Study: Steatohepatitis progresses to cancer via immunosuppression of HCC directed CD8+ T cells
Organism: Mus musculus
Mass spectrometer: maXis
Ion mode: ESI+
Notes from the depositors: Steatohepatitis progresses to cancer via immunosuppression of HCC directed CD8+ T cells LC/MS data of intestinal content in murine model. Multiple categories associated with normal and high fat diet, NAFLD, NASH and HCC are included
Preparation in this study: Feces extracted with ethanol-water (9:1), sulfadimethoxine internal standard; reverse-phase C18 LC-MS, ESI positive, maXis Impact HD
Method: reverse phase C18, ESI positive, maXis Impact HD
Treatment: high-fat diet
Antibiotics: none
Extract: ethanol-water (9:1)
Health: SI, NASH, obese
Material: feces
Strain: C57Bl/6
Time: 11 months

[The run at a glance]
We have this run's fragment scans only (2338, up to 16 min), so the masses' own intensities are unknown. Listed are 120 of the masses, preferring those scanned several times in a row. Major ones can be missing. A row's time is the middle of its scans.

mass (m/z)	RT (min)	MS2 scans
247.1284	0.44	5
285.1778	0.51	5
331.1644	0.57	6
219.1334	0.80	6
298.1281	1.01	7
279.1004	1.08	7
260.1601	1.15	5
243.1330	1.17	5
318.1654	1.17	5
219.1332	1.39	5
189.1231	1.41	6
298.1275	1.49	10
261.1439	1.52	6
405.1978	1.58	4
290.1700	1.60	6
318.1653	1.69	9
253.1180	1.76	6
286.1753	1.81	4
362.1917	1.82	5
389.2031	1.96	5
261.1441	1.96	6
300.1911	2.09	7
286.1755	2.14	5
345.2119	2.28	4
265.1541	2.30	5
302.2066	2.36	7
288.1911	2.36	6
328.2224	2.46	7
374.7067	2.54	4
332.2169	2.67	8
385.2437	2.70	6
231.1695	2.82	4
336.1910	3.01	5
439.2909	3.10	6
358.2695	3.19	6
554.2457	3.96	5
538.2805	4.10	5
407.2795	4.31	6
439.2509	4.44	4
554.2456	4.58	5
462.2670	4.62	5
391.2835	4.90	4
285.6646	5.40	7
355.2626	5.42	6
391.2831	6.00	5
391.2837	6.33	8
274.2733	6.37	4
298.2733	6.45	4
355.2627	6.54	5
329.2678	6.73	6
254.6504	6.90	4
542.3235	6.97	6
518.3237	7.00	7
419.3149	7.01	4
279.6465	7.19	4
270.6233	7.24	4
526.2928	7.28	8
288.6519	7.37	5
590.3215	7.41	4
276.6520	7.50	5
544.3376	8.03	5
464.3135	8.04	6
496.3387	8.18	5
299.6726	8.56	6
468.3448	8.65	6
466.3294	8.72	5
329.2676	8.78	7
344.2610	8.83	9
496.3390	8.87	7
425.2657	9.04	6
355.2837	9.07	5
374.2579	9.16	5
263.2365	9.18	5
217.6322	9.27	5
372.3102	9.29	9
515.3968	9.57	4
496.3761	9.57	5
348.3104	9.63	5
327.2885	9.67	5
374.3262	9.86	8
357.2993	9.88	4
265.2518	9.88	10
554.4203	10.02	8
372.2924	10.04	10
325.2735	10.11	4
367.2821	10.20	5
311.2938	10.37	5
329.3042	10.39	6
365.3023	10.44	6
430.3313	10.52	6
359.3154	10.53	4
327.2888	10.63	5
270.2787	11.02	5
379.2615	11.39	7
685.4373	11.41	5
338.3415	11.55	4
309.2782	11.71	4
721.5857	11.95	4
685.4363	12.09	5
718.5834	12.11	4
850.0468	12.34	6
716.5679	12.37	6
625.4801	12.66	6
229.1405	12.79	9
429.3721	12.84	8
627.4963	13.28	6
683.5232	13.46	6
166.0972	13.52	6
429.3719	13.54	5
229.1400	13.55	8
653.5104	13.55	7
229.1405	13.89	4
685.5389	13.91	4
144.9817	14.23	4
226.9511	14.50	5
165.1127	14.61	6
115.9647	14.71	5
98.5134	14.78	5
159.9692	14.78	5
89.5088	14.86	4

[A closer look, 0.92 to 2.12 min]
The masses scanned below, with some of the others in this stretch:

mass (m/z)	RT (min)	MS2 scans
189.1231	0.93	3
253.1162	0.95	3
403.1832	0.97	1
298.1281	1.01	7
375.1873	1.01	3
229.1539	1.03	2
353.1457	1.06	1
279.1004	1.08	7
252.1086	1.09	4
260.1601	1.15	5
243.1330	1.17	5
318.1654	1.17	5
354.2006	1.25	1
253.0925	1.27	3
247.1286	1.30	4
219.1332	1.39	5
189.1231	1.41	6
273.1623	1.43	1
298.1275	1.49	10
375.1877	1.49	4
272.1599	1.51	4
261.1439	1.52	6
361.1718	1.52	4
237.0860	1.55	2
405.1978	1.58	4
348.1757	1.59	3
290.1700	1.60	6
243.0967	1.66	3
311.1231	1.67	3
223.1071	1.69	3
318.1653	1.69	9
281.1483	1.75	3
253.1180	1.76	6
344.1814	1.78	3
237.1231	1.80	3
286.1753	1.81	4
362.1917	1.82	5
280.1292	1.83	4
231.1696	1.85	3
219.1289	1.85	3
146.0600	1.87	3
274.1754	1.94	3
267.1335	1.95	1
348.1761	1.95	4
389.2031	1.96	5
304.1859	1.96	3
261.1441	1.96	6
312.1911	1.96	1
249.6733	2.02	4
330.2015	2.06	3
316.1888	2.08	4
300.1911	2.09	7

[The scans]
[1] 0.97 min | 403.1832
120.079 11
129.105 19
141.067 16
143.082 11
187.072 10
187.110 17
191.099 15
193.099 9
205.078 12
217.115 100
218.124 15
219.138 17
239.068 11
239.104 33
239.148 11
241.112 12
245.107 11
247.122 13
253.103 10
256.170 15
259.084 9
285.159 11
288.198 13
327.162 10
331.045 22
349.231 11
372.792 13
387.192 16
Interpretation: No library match. Formula: undetermined. Small ions: 143.082 C6H11N2O2+.

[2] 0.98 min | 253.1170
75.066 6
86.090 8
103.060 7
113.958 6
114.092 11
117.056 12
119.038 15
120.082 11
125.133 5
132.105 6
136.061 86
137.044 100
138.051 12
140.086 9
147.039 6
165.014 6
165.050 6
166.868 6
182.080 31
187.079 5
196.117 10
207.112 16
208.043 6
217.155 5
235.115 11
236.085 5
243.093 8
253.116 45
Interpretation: Best ion formula, uncertain: C12H17N2O4+. This scan alone may not settle the call.

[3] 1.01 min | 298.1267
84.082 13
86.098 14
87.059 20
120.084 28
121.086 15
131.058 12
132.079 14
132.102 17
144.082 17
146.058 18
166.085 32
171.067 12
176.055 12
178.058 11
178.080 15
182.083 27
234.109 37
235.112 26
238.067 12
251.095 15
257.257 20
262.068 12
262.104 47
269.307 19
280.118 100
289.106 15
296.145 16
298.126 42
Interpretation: Ion formula C14H20NO6+; adduct and structure open. This scan alone may not settle the call.

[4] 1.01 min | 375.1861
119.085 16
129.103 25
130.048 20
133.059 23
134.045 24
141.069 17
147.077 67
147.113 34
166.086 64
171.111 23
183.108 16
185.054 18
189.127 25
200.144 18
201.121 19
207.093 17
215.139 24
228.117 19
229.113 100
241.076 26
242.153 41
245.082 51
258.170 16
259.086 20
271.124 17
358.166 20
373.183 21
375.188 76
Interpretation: Best ion formula, uncertain: C15H27N4O7+. Estimated probability 0.71.
Ranked candidates for C15H26N4O7 [M+H]+: 0.15 Asp-Ile-Gln, CCC(C)C(NC(=O)C(N)CC(=O)O)C(=O)NC(CCC(N)=O)C(=O)O | 0.03 CCC(C)C(NC(=O)C(N)CC(=O)O)C(=O)NCC(=O)NC(C)C(=O)O (in silico) | 0.82 other
Peaks: 119.085 C9H11+ | 129.103 C6H13N2O+ | 134.045 C4H8NO4+ | 141.069 C11H9+ | 147.077 C5H11N2O3+ | 147.113 C6H15N2O2+ | 166.086 C9H12NO2+ | 183.108 C4H15N4O4+ | 189.127 C13H17O+ | 200.144 C14H18N+ | 215.139 C10H19N2O3+ | 229.113 C5H17N4O6+ | 242.153 C14H18N4+• | 258.170 C13H24NO4+ | 375.188 C15H27N4O7+ (precursor)

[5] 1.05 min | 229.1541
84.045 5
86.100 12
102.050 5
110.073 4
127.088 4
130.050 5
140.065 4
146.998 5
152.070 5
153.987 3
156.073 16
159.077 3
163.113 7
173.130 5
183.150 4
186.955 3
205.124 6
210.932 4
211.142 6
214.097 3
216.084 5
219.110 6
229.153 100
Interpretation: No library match. Formula: undetermined. Mass differences fit CH2O2 to 183.150. Small ions: 130.050 C5H8NO3+, 84.045 C4H6NO+. Often a marker: 84.045 (glutamate or glutamine fragment); isomers are possible.

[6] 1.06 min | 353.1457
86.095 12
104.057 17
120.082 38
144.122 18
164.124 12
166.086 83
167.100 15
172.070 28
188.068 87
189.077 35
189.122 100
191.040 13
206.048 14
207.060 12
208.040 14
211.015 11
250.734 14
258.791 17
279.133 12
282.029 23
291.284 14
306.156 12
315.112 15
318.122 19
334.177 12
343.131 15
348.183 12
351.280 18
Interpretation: Ion formula C18H22N2NaO4+; adduct and structure open. This ion alone may not settle the call.

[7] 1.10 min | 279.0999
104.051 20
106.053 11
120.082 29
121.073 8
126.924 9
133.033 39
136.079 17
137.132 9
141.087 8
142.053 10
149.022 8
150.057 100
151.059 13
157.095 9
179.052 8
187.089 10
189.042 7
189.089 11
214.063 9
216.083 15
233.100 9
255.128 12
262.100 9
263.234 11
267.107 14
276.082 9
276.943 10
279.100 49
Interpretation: Ion formula C10H19N2O5S+; adduct and structure open. This scan alone may not settle the call.

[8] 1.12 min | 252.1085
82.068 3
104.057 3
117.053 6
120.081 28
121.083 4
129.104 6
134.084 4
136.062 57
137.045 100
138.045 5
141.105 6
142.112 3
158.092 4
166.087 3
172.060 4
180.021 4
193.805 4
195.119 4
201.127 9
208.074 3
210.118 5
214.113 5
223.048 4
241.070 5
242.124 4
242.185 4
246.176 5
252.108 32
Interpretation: C10H14N5O3+; most likely C10H13N5O3 as [M+H]+. No structure assigned. Estimated probability 0.84.
Ranked candidates for C10H13N5O3 [M+H]+: 0.26 cordycepin, Nc1ncnc2c1ncn2C1OC(CO)CC1O | 0.10 5'-deoxyadenosine, CC1OC(n2cnc3c(N)ncnc32)C(O)C1O | 0.09 Oxetanocin A, Nc1ncnc2c1ncn2C1OC(CO)C1CO | 0.05 Nc1ncnc2c1ncn2C1OCC(CO)C1O | 0.03 5-(6-aminopurin-9-yl)-4-(hydroxymethyl)oxolan-3-ol, Nc1ncnc2c1ncn2C1OCC(O)C1CO | 0.47 other
Peaks: 120.081 C8H10N+ | 136.062 C5H6N5+ | 137.045 C5H5N4O+ | 252.108 C10H14N5O3+ (precursor)

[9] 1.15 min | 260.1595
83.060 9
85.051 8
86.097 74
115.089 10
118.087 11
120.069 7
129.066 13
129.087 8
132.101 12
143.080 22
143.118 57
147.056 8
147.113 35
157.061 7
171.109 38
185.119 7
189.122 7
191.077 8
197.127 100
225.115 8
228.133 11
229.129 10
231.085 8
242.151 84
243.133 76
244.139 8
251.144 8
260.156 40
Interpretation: Best ion formula, uncertain: C11H22N3O4+. Estimated probability 0.53. Class: Carboxylic acids and derivatives.
Ranked candidates for C11H18N2O4 [M+NH4]+: 0.14 Pyroglutamylleucine, CC(C)CC(NC(=O)C1CCC(=O)N1)C(=O)O | 0.86 other
Peaks: 83.060 C4H7N2+ | 86.097 C5H12N+ | 118.087 C5H12NO2+ | 129.066 C5H9N2O2+ | 132.101 C6H14NO2+ | 143.118 C7H15N2O+ | 147.056 C8H7N2O+ | 147.113 C6H15N2O2+ | 157.061 C6H9N2O3+ | 242.151 C11H20N3O3+

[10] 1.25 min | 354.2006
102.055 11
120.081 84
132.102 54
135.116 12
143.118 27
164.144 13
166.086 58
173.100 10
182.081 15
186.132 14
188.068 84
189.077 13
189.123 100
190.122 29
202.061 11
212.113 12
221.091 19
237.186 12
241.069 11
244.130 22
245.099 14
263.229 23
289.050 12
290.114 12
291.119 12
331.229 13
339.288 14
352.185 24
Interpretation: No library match. Formula: undetermined. Small ions: 164.144 C11H18N+, 143.118 C7H15N2O+, 120.081 C8H10N+, 102.055 C4H8NO2+. Often a marker: 120.081 (phenylalanine immonium); isomers are possible.

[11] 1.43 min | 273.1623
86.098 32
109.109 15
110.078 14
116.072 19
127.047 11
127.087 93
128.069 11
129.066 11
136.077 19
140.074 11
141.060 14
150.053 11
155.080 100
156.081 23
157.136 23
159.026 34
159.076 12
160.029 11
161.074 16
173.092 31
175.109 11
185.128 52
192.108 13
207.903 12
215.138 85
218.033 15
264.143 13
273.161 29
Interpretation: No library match. Formula: undetermined. Small ions: 129.066 C5H9N2O2+, 127.087 C6H11N2O+.

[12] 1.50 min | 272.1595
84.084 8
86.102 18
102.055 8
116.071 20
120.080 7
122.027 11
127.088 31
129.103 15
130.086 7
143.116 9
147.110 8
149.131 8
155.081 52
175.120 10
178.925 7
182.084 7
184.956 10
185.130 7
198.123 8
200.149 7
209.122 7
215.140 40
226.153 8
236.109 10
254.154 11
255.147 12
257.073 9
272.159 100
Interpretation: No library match. Formula: undetermined. Mass differences fit C5H7NO3 to 143.116. Small ions: 155.081 C7H11N2O2+, 129.103 C6H13N2O+, 102.055 C4H8NO2+.

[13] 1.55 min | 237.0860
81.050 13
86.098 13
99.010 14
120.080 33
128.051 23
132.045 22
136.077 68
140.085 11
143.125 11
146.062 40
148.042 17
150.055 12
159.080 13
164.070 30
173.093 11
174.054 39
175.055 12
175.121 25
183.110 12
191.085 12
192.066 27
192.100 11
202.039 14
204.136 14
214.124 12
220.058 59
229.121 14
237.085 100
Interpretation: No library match. Formula: undetermined. Mass differences fit CH3NO to 192.066. Small ions: 120.080 C8H10N+. Often a marker: 120.080 (phenylalanine immonium); isomers are possible.

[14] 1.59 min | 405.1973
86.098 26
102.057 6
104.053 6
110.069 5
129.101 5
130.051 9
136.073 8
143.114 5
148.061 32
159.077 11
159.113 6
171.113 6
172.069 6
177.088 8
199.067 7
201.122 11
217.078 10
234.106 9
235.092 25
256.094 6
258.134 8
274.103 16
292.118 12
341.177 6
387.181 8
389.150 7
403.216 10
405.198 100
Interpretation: Best ion formula, uncertain: C16H29N4O8+.

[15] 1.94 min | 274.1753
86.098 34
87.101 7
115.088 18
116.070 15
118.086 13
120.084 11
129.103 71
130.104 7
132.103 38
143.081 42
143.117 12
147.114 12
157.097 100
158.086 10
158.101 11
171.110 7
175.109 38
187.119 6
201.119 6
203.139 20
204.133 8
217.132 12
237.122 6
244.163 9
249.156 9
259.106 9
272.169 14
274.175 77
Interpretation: Best ion formula, uncertain: C12H24N3O4+. This scan alone may not settle the call. Estimated probability 0.83.
Ranked candidates for C12H23N3O4 [M+H]+: 0.09 Ala-Ala-Leu, CC(C)CC(NC(=O)C(C)NC(=O)C(C)N)C(=O)O | 0.08 Ala-Ala-Ile, CCC(C)C(NC(=O)C(C)NC(=O)C(C)N)C(=O)O | 0.83 other
Peaks: 118.086 C5H12NO2+ | 129.103 C6H13N2O+ | 143.081 C6H11N2O2+ | 143.117 C7H15N2O+ | 157.097 C7H13N2O2+ | 203.139 C9H19N2O3+ | 274.175 C12H24N3O4+ (precursor)

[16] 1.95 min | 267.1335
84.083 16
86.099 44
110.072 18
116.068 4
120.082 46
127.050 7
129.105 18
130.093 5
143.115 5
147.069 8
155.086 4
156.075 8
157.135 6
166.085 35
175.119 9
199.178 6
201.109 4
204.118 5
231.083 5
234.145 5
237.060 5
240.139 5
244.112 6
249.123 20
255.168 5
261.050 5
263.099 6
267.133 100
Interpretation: Best ion formula, uncertain: C13H19N2O4+.

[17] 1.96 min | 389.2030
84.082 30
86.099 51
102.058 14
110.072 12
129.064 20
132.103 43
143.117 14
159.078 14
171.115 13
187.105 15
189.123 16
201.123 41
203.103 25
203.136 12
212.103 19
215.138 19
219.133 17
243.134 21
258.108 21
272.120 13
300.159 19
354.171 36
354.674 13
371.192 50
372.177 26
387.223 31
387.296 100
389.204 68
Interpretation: C16H29N4O7+; most likely C16H28N4O7 as [M+H]+. No structure assigned.

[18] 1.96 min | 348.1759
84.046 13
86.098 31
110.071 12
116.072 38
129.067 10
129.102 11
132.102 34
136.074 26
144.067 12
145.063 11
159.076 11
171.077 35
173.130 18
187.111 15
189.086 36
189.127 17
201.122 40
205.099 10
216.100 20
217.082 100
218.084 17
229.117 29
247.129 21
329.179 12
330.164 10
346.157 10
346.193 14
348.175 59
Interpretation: C14H26N3O7+; most likely C14H25N3O7 as [M+H]+. No structure assigned. This scan alone may not settle the call. Estimated probability 0.92.
Peaks: 110.071 C5H8N3+ | 129.102 C6H13N2O+ | 132.102 C6H14NO2+ | 145.063 C8H7N3+• | 159.076 C6H11N2O3+ | 171.077 C7H11N2O3+ | 187.111 C11H13N3+• | 189.127 C13H17O+ | 217.082 C8H13N2O5+ | 247.129 C10H19N2O5+ | 348.175 C14H26N3O7+ (precursor)

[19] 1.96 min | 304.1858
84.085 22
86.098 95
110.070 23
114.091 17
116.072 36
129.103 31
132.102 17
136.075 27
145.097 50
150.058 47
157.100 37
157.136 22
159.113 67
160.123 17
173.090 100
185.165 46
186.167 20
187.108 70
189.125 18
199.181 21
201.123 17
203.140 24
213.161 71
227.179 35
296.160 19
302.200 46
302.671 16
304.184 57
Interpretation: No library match. Formula: undetermined. Small ions: 145.097 C6H13N2O2+, 132.102 C6H14NO2+, 114.091 C6H12NO+.

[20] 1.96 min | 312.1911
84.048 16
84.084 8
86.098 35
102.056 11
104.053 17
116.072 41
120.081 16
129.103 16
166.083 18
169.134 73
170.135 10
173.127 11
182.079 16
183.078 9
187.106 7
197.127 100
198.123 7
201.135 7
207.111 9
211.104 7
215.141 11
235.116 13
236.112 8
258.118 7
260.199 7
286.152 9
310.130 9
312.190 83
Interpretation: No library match. Formula: undetermined. Small ions: 169.134 C9H17N2O+, 129.103 C6H13N2O+, 120.081 C8H10N+. Often a marker: 120.081 (phenylalanine immonium); isomers are possible.

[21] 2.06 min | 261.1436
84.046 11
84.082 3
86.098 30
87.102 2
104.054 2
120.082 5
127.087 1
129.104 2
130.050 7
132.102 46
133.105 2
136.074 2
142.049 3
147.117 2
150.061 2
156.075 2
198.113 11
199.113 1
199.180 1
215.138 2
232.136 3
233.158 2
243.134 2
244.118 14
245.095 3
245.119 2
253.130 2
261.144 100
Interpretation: Tentatively gamma-Glutamylleucine, CC(C)CC(NC(=O)CCC(N)C(=O)O)C(=O)O or a related isomer (C11H20N2O5, [M+H]+). Estimated probability 0.54. Class: Carboxylic acids and derivatives. This scan alone may not settle the call.
Ranked candidates for C11H20N2O5 [M+H]+: 0.37 gamma-Glutamylleucine, CC(C)CC(NC(=O)CCC(N)C(=O)O)C(=O)O | 0.23 gamma-Glu-Ile, CCC(C)C(NC(=O)CCC(N)C(=O)O)C(=O)O | 0.07 2-[[(4S)-4-amino-4-carboxybutanoyl]amino]hexanoic acid, CCCCC(NC(=O)CCC(N)C(=O)O)C(=O)O | 0.33 other
Peaks: 130.050 C5H8NO3+ | 132.102 C6H14NO2+ | 142.049 C6H8NO3+ | 198.113 C10H16NO3+ | 243.134 C11H19N2O4+ | 244.118 C11H18NO5+ | 261.144 C11H21N2O5+ (precursor)

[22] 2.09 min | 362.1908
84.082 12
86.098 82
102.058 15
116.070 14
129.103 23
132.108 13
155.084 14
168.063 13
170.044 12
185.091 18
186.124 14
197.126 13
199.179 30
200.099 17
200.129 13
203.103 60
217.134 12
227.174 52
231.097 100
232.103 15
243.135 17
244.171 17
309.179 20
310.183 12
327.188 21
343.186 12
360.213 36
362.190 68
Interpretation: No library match. Formula: undetermined. Small ions: 129.103 C6H13N2O+.

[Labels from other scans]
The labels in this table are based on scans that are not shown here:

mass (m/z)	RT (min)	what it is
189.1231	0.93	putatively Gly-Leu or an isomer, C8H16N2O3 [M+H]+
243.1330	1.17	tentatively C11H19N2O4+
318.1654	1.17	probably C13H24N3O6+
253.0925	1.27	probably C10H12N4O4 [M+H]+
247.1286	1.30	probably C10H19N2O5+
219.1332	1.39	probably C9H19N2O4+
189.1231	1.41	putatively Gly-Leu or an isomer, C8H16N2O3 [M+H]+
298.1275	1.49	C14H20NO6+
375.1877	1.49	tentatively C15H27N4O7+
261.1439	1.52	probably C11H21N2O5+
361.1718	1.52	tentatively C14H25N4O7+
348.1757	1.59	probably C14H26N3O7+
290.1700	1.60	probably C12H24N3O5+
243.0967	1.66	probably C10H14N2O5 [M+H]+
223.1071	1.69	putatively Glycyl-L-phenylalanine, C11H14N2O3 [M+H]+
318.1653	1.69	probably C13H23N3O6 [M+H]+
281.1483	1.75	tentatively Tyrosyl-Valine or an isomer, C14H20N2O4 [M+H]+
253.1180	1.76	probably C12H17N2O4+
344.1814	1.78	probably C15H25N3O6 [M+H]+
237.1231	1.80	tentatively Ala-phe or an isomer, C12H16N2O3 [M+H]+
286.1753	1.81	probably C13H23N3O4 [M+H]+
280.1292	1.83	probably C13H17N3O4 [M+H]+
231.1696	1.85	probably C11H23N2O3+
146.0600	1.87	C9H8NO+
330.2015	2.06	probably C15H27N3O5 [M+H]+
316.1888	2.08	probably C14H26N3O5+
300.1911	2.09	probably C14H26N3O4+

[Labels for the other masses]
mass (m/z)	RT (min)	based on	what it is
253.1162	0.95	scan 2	tentatively C12H17N2O4+
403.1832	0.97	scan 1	unassigned
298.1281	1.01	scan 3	probably C14H20NO6+
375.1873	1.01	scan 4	tentatively C15H27N4O7+
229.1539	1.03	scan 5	unassigned
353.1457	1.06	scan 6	probably C18H22N2NaO4+
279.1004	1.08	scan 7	probably C10H19N2O5S+
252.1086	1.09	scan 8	probably C10H13N5O3 [M+H]+
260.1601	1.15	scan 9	tentatively C11H22N3O4+
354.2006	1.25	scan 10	unassigned
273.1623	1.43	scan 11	unassigned
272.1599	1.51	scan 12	unassigned
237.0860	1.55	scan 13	unassigned
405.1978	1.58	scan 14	tentatively C16H29N4O8+
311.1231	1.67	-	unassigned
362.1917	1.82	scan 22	unassigned
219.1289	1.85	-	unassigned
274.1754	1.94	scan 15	tentatively C12H24N3O4+
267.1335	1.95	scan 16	tentatively C13H19N2O4+
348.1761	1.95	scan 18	probably C14H25N3O7 [M+H]+
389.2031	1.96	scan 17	probably C16H28N4O7 [M+H]+
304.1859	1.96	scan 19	unassigned
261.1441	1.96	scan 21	tentatively gamma-Glutamylleucine or an isomer, C11H20N2O5 [M+H]+
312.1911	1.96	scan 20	unassigned
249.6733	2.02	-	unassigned